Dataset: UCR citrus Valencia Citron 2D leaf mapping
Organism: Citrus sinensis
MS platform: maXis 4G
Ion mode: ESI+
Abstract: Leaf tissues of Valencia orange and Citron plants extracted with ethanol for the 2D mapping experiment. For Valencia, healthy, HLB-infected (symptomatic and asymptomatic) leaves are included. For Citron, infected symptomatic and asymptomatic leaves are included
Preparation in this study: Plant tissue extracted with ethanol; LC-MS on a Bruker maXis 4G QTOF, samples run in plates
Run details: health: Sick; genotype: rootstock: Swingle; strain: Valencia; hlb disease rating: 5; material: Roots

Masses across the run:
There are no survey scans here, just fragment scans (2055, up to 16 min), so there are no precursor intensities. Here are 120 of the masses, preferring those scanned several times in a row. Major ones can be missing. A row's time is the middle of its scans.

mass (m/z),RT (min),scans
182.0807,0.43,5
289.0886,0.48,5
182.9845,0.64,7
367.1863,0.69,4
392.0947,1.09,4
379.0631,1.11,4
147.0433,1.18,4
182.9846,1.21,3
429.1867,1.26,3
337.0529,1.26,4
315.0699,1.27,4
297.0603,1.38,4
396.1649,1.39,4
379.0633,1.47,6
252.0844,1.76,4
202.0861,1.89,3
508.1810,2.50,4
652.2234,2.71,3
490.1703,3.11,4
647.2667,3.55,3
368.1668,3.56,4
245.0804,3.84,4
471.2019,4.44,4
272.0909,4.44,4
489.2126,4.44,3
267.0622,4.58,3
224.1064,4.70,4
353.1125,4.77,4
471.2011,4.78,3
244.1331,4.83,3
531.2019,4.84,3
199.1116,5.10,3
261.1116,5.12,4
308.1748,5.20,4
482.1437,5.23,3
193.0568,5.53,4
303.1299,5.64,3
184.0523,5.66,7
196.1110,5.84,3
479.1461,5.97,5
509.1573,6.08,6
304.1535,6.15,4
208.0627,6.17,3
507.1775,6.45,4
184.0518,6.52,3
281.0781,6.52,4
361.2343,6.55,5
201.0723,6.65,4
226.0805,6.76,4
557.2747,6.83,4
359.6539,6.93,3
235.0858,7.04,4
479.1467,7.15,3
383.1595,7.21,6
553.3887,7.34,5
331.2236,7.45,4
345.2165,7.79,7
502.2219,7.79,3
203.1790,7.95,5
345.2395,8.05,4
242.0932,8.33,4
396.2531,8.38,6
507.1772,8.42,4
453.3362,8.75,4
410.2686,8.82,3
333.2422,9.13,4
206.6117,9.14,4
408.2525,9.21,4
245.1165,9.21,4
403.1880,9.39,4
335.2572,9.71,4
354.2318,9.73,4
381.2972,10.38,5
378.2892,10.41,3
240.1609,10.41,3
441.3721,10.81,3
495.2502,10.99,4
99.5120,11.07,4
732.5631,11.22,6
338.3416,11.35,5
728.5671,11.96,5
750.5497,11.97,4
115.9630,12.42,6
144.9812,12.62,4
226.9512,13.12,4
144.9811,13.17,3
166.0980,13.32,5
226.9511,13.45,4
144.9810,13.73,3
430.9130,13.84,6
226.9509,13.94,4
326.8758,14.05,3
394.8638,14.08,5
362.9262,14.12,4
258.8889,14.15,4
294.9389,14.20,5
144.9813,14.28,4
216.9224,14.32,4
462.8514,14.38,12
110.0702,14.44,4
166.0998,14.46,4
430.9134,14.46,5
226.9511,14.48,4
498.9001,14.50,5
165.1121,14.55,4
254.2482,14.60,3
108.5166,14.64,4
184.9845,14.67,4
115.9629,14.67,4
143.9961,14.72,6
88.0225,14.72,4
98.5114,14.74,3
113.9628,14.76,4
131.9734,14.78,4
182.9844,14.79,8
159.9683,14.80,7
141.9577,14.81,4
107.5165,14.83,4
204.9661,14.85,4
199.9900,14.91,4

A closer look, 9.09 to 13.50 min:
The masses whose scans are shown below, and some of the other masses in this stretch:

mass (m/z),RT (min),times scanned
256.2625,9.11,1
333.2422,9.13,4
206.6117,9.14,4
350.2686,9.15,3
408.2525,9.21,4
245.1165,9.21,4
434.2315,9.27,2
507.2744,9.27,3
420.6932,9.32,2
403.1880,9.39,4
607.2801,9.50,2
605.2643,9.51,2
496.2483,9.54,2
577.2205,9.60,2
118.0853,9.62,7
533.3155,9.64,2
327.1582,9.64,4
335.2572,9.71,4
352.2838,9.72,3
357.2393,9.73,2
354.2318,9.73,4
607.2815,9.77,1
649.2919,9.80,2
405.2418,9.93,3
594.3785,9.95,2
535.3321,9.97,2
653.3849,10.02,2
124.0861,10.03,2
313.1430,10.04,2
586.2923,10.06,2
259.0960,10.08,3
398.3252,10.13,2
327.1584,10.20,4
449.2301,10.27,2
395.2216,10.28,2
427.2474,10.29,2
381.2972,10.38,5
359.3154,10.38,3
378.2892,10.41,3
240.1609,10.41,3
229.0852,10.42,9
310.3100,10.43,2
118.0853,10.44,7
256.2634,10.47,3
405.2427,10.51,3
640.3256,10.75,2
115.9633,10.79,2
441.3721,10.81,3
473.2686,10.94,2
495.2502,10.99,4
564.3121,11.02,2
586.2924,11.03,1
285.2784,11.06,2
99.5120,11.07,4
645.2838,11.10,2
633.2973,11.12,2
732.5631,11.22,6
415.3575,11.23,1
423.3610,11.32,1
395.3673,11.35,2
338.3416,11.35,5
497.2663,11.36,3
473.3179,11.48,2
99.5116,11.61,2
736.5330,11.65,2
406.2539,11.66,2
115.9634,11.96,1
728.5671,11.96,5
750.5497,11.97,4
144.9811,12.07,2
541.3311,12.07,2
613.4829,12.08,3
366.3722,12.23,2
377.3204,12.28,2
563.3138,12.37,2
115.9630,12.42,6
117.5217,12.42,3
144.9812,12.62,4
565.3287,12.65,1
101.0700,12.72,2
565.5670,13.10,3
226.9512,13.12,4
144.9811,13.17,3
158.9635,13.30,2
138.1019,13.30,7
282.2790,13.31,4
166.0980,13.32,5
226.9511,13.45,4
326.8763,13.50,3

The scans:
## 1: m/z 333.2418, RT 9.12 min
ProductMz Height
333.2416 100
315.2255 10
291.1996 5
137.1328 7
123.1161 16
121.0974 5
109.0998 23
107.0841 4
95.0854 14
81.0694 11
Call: The ion is C21H33O3+. Estimated probability 1.00.
Fragment ions: m/z 333.2416 C21H33O3+ precursor | m/z 137.1328 C10H17+ (C11H16O3 lost) | m/z 123.1161 C9H15+ | m/z 109.0998 C8H13+ | m/z 107.0841 C8H11+ | m/z 95.0854 C7H11+ | m/z 81.0694 C6H9+

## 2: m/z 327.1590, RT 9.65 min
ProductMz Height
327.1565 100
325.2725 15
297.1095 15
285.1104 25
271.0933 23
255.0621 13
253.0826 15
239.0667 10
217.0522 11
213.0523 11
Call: C20H23O4+; most likely C20H22O4 as [M+H]+. No structure assigned.

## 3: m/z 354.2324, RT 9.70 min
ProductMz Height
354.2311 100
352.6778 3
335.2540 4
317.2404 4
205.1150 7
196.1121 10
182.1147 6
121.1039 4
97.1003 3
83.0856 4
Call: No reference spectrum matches. No formula scored well. Small ions: 97.1003 C7H13+, 83.0856 C6H11+.

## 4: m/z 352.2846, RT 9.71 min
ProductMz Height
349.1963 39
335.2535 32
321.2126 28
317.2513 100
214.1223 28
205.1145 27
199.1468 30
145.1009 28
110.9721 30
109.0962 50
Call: Best ion formula, uncertain: C21H38NO3+. Much of the strong signal is not assigned to this ion.

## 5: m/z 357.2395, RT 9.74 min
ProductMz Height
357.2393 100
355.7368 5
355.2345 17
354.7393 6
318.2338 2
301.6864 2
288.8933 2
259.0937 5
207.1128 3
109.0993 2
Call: The ion is C21H34NaO3+. Another ion of the same compound would help confirm this.

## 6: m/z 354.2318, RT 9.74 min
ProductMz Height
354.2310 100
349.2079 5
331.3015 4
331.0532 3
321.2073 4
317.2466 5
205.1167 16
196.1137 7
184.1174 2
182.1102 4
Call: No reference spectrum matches. No formula scored well.

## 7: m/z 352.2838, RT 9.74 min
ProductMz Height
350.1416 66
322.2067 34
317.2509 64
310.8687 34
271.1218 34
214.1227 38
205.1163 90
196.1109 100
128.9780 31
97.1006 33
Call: Best ion formula, uncertain: C21H38NO3+. Much of the strong signal is not assigned to this ion.

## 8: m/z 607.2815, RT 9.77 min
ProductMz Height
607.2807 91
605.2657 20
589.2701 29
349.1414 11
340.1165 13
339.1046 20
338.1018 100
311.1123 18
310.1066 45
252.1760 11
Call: Best ion formula, uncertain: C37H39N2O6+. Estimated probability 0.74.
Fragment ions: m/z 607.2807 C37H39N2O6+ precursor | m/z 589.2701 C37H37N2O5+ (H2O lost) | m/z 340.1165 C19H18NO5+ | m/z 338.1018 C19H16NO5+ | m/z 310.1066 C18H16NO4+ | m/z 252.1760 C18H22N+

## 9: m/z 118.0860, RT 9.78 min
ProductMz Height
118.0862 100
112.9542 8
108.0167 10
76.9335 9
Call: Best ion formula, uncertain: C5H12NO2+.

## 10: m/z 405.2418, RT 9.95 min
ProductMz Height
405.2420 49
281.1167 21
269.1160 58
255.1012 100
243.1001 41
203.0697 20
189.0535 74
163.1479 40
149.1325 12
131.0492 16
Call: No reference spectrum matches. Formula candidates: C27H33O3+, score 0.66; C19H37N2O5S+, score 0.13. Assuming C27H33O3+: assigned product ions: 281.1167 C18H17O3+, 269.1160 C17H17O3+, 255.1012 C16H15O3+, 243.1001 C15H15O3+, 203.0697 C12H11O3+, 189.0535 C11H9O3+, 163.1479 C12H19+, 149.1325 C11H17+, 131.0492 C9H7O+.

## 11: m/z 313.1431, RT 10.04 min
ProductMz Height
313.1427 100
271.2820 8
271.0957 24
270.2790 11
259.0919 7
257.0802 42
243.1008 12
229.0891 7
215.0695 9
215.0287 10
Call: C19H21O4+; most likely C19H20O4 as [M+H]+. No structure assigned. Estimated probability 0.80.
Fragment ions: m/z 313.1427 C19H21O4+ precursor | m/z 271.0957 C16H15O4+ (C3H6 lost) | m/z 257.0802 C15H13O4+ (C4H8 lost) | m/z 243.1008 C15H15O3+ (C4H6O lost) | m/z 215.0695 C13H11O3+ (C6H10O lost)

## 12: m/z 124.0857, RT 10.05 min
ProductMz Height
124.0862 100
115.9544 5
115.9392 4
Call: Best ion formula, uncertain: C6H10N3+. A better scan would help confirm this.

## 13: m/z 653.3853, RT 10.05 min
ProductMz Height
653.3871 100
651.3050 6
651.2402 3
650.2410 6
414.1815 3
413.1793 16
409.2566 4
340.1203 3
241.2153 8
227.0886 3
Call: C33H58NaO11+; most likely C33H58O11 as [M+Na]+. No structure assigned. A better scan would help confirm this. Estimated probability 0.85.
Fragment ions: m/z 653.3871 C33H58NaO11+ precursor | m/z 241.2153 C15H29O2+ | m/z 227.0886 C9H16NaO5+

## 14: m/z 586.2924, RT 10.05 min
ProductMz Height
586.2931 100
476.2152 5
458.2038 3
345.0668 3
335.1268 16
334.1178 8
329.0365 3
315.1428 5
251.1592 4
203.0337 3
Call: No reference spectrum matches. No formula scored well.

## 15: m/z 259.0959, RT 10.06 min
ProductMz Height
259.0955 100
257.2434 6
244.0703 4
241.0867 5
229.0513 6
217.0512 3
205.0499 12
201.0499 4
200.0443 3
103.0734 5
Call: C15H15O4+; most likely C15H14O4 as [M+H]+. No structure assigned.

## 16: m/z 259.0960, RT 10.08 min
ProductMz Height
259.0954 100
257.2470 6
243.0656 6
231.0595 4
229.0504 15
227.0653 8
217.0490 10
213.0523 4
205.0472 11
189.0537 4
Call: The ion is C15H15O4+.

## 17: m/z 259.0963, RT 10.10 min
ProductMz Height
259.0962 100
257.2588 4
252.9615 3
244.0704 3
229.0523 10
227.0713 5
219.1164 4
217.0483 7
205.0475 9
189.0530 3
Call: The ion is C15H15O4+.

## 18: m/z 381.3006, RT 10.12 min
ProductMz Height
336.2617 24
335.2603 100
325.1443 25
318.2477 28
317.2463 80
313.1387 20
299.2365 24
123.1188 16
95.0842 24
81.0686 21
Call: C23H41O4+; most likely C23H40O4 as [M+H]+. No structure assigned. Estimated probability 0.73.
Fragment ions: m/z 335.2603 C21H35O3+ (C2H6O lost) | m/z 317.2463 C21H33O2+ | m/z 299.2365 C21H31O+ | m/z 95.0842 C7H11+ | m/z 81.0686 C6H9+

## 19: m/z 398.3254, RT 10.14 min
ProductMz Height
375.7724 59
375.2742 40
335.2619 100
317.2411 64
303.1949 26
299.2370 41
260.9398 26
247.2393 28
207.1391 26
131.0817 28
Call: Best ion formula, uncertain: C23H44NO4+. A better scan would help confirm this. Much of the strong signal is not assigned to this ion.

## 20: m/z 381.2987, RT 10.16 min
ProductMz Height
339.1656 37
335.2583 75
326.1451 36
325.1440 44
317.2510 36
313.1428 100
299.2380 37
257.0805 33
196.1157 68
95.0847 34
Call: Best ion formula, uncertain: C23H41O4+. A better scan would help confirm this. Much of the strong signal is not assigned to this ion.

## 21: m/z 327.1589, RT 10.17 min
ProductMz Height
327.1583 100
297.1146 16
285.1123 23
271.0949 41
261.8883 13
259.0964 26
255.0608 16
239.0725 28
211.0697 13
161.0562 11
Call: The ion is C20H23O4+.

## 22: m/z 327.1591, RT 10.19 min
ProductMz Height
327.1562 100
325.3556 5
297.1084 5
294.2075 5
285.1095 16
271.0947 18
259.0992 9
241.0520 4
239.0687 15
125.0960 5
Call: Best ion formula, uncertain: C20H23O4+.

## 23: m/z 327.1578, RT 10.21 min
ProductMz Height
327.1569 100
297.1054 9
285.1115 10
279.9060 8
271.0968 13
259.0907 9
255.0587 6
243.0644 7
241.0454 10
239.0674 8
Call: Best ion formula, uncertain: C20H23O4+.

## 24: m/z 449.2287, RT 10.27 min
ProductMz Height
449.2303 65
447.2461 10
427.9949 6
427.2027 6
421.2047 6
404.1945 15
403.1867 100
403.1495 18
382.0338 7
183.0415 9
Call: C26H34NaO5+; most likely C26H34O5 as [M+Na]+. No structure assigned. A better scan would help confirm this. Estimated probability 0.77.
Fragment ions: m/z 449.2303 C26H34NaO5+ precursor | m/z 403.1867 C24H28NaO4+ (C2H6O lost) | m/z 183.0415 C10H8NaO2+

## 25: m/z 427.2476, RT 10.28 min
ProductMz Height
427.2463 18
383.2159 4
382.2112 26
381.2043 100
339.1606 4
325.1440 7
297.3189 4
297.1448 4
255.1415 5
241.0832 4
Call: Comes out with scan 24, and the two masses fit one molecule, C26H34O5, as [M+Na]+ there and [M+H]+ here. So this ion is probably C26H35O5+.
Fragment ions: m/z 427.2463 C26H35O5+ precursor | m/z 381.2043 C24H29O4+ (C2H6O lost) | m/z 339.1606 C21H23O4+ (C5H12O lost) | m/z 325.1440 C20H21O4+ (C6H14O lost)

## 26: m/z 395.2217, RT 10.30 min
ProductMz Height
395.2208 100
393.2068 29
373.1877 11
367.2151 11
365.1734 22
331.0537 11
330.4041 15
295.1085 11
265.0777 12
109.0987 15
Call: Best ion formula, uncertain: C25H31O4+. A better scan would help confirm this.

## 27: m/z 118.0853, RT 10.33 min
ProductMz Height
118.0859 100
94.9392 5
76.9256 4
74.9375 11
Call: Best ion formula, uncertain: C5H12NO2+.

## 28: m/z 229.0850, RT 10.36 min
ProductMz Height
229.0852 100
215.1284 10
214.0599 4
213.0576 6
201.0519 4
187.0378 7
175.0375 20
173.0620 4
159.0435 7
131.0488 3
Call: The ion is C14H13O3+. A better scan would help confirm this. Estimated probability 0.96.
Chance of each structure for C14H12O3 [M+H]+: 0.22 Seselin, CC1(C)C=Cc2c(ccc3ccc(=O)oc23)O1 | 0.07 2,2-dimethylpyrano[3,2-h]chromen-9-one, CC1(C)C=Cc2ccc3ccc(=O)oc3c2O1 | 0.07 2,2-dimethylpyrano[2,3-b]chromen-5-one, CC1(C)C=Cc2c(oc3ccccc3c2=O)O1 | 0.64 other
Fragment ions: m/z 229.0852 C14H13O3+ precursor | m/z 187.0378 C11H7O3+ (C3H6 lost) | m/z 175.0375 C10H7O3+ (C4H6 lost) | m/z 159.0435 C10H7O2+ (C4H6O lost) | m/z 131.0488 C9H7O+ (C5H6O2 lost)

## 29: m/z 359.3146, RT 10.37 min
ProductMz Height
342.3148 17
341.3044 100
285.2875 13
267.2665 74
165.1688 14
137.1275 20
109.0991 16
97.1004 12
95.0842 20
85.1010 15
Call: Tentatively the lipid MG 18:0 (C21H42O4, [M+H]+). Estimated probability 0.57.
Fragment ions: m/z 341.3044 C21H41O3+ (H2O lost) | m/z 267.2665 C18H35O+ (C3H8O3 lost) | m/z 97.1004 C7H13+ | m/z 95.0842 C7H11+ | m/z 85.1010 C6H13+

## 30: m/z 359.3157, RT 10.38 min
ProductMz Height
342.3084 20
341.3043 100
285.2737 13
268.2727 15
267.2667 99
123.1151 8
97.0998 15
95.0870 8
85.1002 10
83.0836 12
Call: Probably MG 18:0, C21H42O4, as [M+H]+. A better scan would help confirm this. Estimated probability 0.82.
Fragment ions: m/z 341.3043 C21H41O3+ (H2O lost) | m/z 267.2667 C18H35O+ (C3H8O3 lost) | m/z 97.0998 C7H13+ | m/z 85.1002 C6H13+

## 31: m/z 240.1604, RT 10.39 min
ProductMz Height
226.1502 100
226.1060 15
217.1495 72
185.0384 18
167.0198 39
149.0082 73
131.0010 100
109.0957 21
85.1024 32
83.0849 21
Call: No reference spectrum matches. No formula scored well. Small ions: 85.1024 C6H13+, 83.0849 C6H11+.

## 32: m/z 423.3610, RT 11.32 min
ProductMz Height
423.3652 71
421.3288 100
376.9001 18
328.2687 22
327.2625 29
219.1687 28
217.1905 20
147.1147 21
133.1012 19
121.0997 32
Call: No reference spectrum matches. No formula scored well. Small ions: 133.1012 C10H13+.

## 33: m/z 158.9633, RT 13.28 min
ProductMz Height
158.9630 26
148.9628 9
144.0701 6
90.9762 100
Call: Likely salt cluster ion. A better scan would help confirm this. Estimated probability 0.95.

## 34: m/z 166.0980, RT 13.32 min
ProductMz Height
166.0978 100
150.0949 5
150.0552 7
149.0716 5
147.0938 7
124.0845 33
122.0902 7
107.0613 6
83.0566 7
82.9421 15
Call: Best ion formula, uncertain: C8H12N3O+. A better scan would help confirm this.

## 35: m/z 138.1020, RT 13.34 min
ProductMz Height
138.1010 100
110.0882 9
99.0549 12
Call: The ion is C7H12N3+. A better scan would help confirm this.

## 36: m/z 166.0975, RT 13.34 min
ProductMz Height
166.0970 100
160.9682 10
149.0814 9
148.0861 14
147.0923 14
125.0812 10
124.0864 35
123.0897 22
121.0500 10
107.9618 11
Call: The ion is C8H12N3O+. A better scan would help confirm this.

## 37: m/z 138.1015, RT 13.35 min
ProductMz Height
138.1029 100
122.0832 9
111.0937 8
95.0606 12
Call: C7H12N3+; most likely C7H11N3 as [M+H]+. No structure assigned. A better scan would help confirm this. Estimated probability 0.72.
Chance of each structure for C7H11N3 [M+H]+: 0.35 Isaxonine, CC(C)Nc1ncccn1 | 0.65 other
Fragment ions: m/z 138.1029 C7H12N3+ precursor | m/z 95.0606 C5H7N2+ (C2H5N lost)

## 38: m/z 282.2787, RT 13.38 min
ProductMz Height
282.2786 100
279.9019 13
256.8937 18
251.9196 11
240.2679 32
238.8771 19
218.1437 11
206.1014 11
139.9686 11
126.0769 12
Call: The ion is C18H36NO+. A better scan would help confirm this.

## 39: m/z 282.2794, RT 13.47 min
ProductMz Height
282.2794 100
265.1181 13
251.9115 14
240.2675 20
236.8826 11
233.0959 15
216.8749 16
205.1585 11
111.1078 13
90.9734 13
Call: Best ion formula, uncertain: C18H36NO+.

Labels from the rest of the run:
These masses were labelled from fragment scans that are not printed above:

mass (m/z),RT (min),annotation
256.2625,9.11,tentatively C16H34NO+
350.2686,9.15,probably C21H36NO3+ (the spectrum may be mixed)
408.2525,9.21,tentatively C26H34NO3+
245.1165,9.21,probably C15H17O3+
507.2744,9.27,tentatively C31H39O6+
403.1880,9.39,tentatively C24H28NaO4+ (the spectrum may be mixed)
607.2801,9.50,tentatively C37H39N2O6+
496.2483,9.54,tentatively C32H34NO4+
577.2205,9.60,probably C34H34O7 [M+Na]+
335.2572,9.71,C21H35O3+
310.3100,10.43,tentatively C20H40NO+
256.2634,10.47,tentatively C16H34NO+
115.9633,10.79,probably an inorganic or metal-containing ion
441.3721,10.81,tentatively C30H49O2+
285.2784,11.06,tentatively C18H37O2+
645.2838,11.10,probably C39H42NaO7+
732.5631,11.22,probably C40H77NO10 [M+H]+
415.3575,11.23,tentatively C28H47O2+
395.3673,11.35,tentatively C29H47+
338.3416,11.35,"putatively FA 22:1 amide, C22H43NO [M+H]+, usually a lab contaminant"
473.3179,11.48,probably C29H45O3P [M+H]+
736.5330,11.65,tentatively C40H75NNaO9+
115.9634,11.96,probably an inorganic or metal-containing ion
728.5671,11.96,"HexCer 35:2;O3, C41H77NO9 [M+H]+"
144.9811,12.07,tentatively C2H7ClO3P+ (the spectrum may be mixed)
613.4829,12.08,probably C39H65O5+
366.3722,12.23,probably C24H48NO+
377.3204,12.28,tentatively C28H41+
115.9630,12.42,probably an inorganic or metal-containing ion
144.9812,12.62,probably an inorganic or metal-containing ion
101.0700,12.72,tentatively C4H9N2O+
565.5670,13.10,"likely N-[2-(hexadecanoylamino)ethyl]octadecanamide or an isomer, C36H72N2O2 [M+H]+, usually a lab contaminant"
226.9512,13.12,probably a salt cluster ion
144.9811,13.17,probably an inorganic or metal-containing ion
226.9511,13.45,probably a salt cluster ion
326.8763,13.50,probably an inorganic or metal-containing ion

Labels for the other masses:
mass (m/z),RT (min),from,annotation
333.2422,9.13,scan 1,C21H33O3+
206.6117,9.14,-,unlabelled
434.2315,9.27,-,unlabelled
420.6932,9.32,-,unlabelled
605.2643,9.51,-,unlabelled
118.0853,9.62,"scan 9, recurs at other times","tentatively C5H12NO2+ (perhaps background, or a peak's tail)"
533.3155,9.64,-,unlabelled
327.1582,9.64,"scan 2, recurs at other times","probably C20H22O4 [M+H]+ (perhaps background, or a peak's tail)"
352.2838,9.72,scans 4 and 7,tentatively C21H38NO3+ (the spectrum may be mixed)
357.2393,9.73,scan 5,probably C21H34NaO3+
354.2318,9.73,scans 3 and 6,unlabelled
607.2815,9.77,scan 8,tentatively C37H39N2O6+
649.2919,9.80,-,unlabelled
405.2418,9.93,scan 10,unlabelled
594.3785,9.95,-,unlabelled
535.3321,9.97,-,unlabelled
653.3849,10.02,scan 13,probably C33H58O11 [M+Na]+
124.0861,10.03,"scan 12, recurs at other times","tentatively C6H10N3+ (perhaps background, or a peak's tail)"
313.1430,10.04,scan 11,probably C19H20O4 [M+H]+
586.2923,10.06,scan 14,unlabelled
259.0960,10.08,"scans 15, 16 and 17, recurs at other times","probably C15H14O4 [M+H]+ (perhaps background, or a peak's tail)"
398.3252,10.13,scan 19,tentatively C23H44NO4+ (the spectrum may be mixed)
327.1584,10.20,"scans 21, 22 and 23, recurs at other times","probably C20H23O4+ (perhaps background, or a peak's tail)"
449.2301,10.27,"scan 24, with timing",probably [M+Na]+ of the molecule that gives 427.2474 (C26H34O5)
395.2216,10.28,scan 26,tentatively C25H31O4+
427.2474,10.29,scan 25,probably C26H34O5 [M+H]+
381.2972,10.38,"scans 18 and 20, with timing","probably C23H40O4 [M+H]+, though it may just be [M+Na]+ of the molecule that gives 359.3154 (likely MG 18:0)"
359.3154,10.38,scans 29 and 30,"likely MG 18:0, C21H42O4 [M+H]+"
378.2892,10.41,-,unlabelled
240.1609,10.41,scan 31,unlabelled
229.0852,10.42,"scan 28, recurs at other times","probably C14H13O3+ (perhaps background, or a peak's tail)"
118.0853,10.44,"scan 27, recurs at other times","tentatively C5H12NO2+ (perhaps background, or a peak's tail)"
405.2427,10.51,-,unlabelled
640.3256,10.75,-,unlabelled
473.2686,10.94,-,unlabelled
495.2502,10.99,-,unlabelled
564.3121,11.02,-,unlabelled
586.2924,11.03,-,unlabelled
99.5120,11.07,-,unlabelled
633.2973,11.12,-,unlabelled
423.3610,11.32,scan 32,unlabelled
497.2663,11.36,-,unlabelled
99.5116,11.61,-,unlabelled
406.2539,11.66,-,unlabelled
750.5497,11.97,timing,probably [M+Na]+ of the molecule that gives 728.5671 (HexCer 35:2;O3)
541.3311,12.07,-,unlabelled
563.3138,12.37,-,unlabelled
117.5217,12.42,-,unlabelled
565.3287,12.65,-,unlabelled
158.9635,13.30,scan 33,probably a salt cluster ion
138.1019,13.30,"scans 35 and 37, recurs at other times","probably C7H11N3 [M+H]+ (perhaps background, or a peak's tail)"
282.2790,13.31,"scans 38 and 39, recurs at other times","probably C18H36NO+ (perhaps background, or a peak's tail)"
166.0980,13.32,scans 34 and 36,tentatively C8H12N3O+

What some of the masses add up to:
- At 10.29 min, 2 masses probably come from one molecule, C26H34O5: 427.2474 [M+H]+ and 449.2301 [M+Na]+.
- At 11.96 min, 2 masses probably come from one molecule, HexCer 35:2;O3 (C41H77NO9): 728.5671 [M+H]+ and 750.5497 [M+Na]+.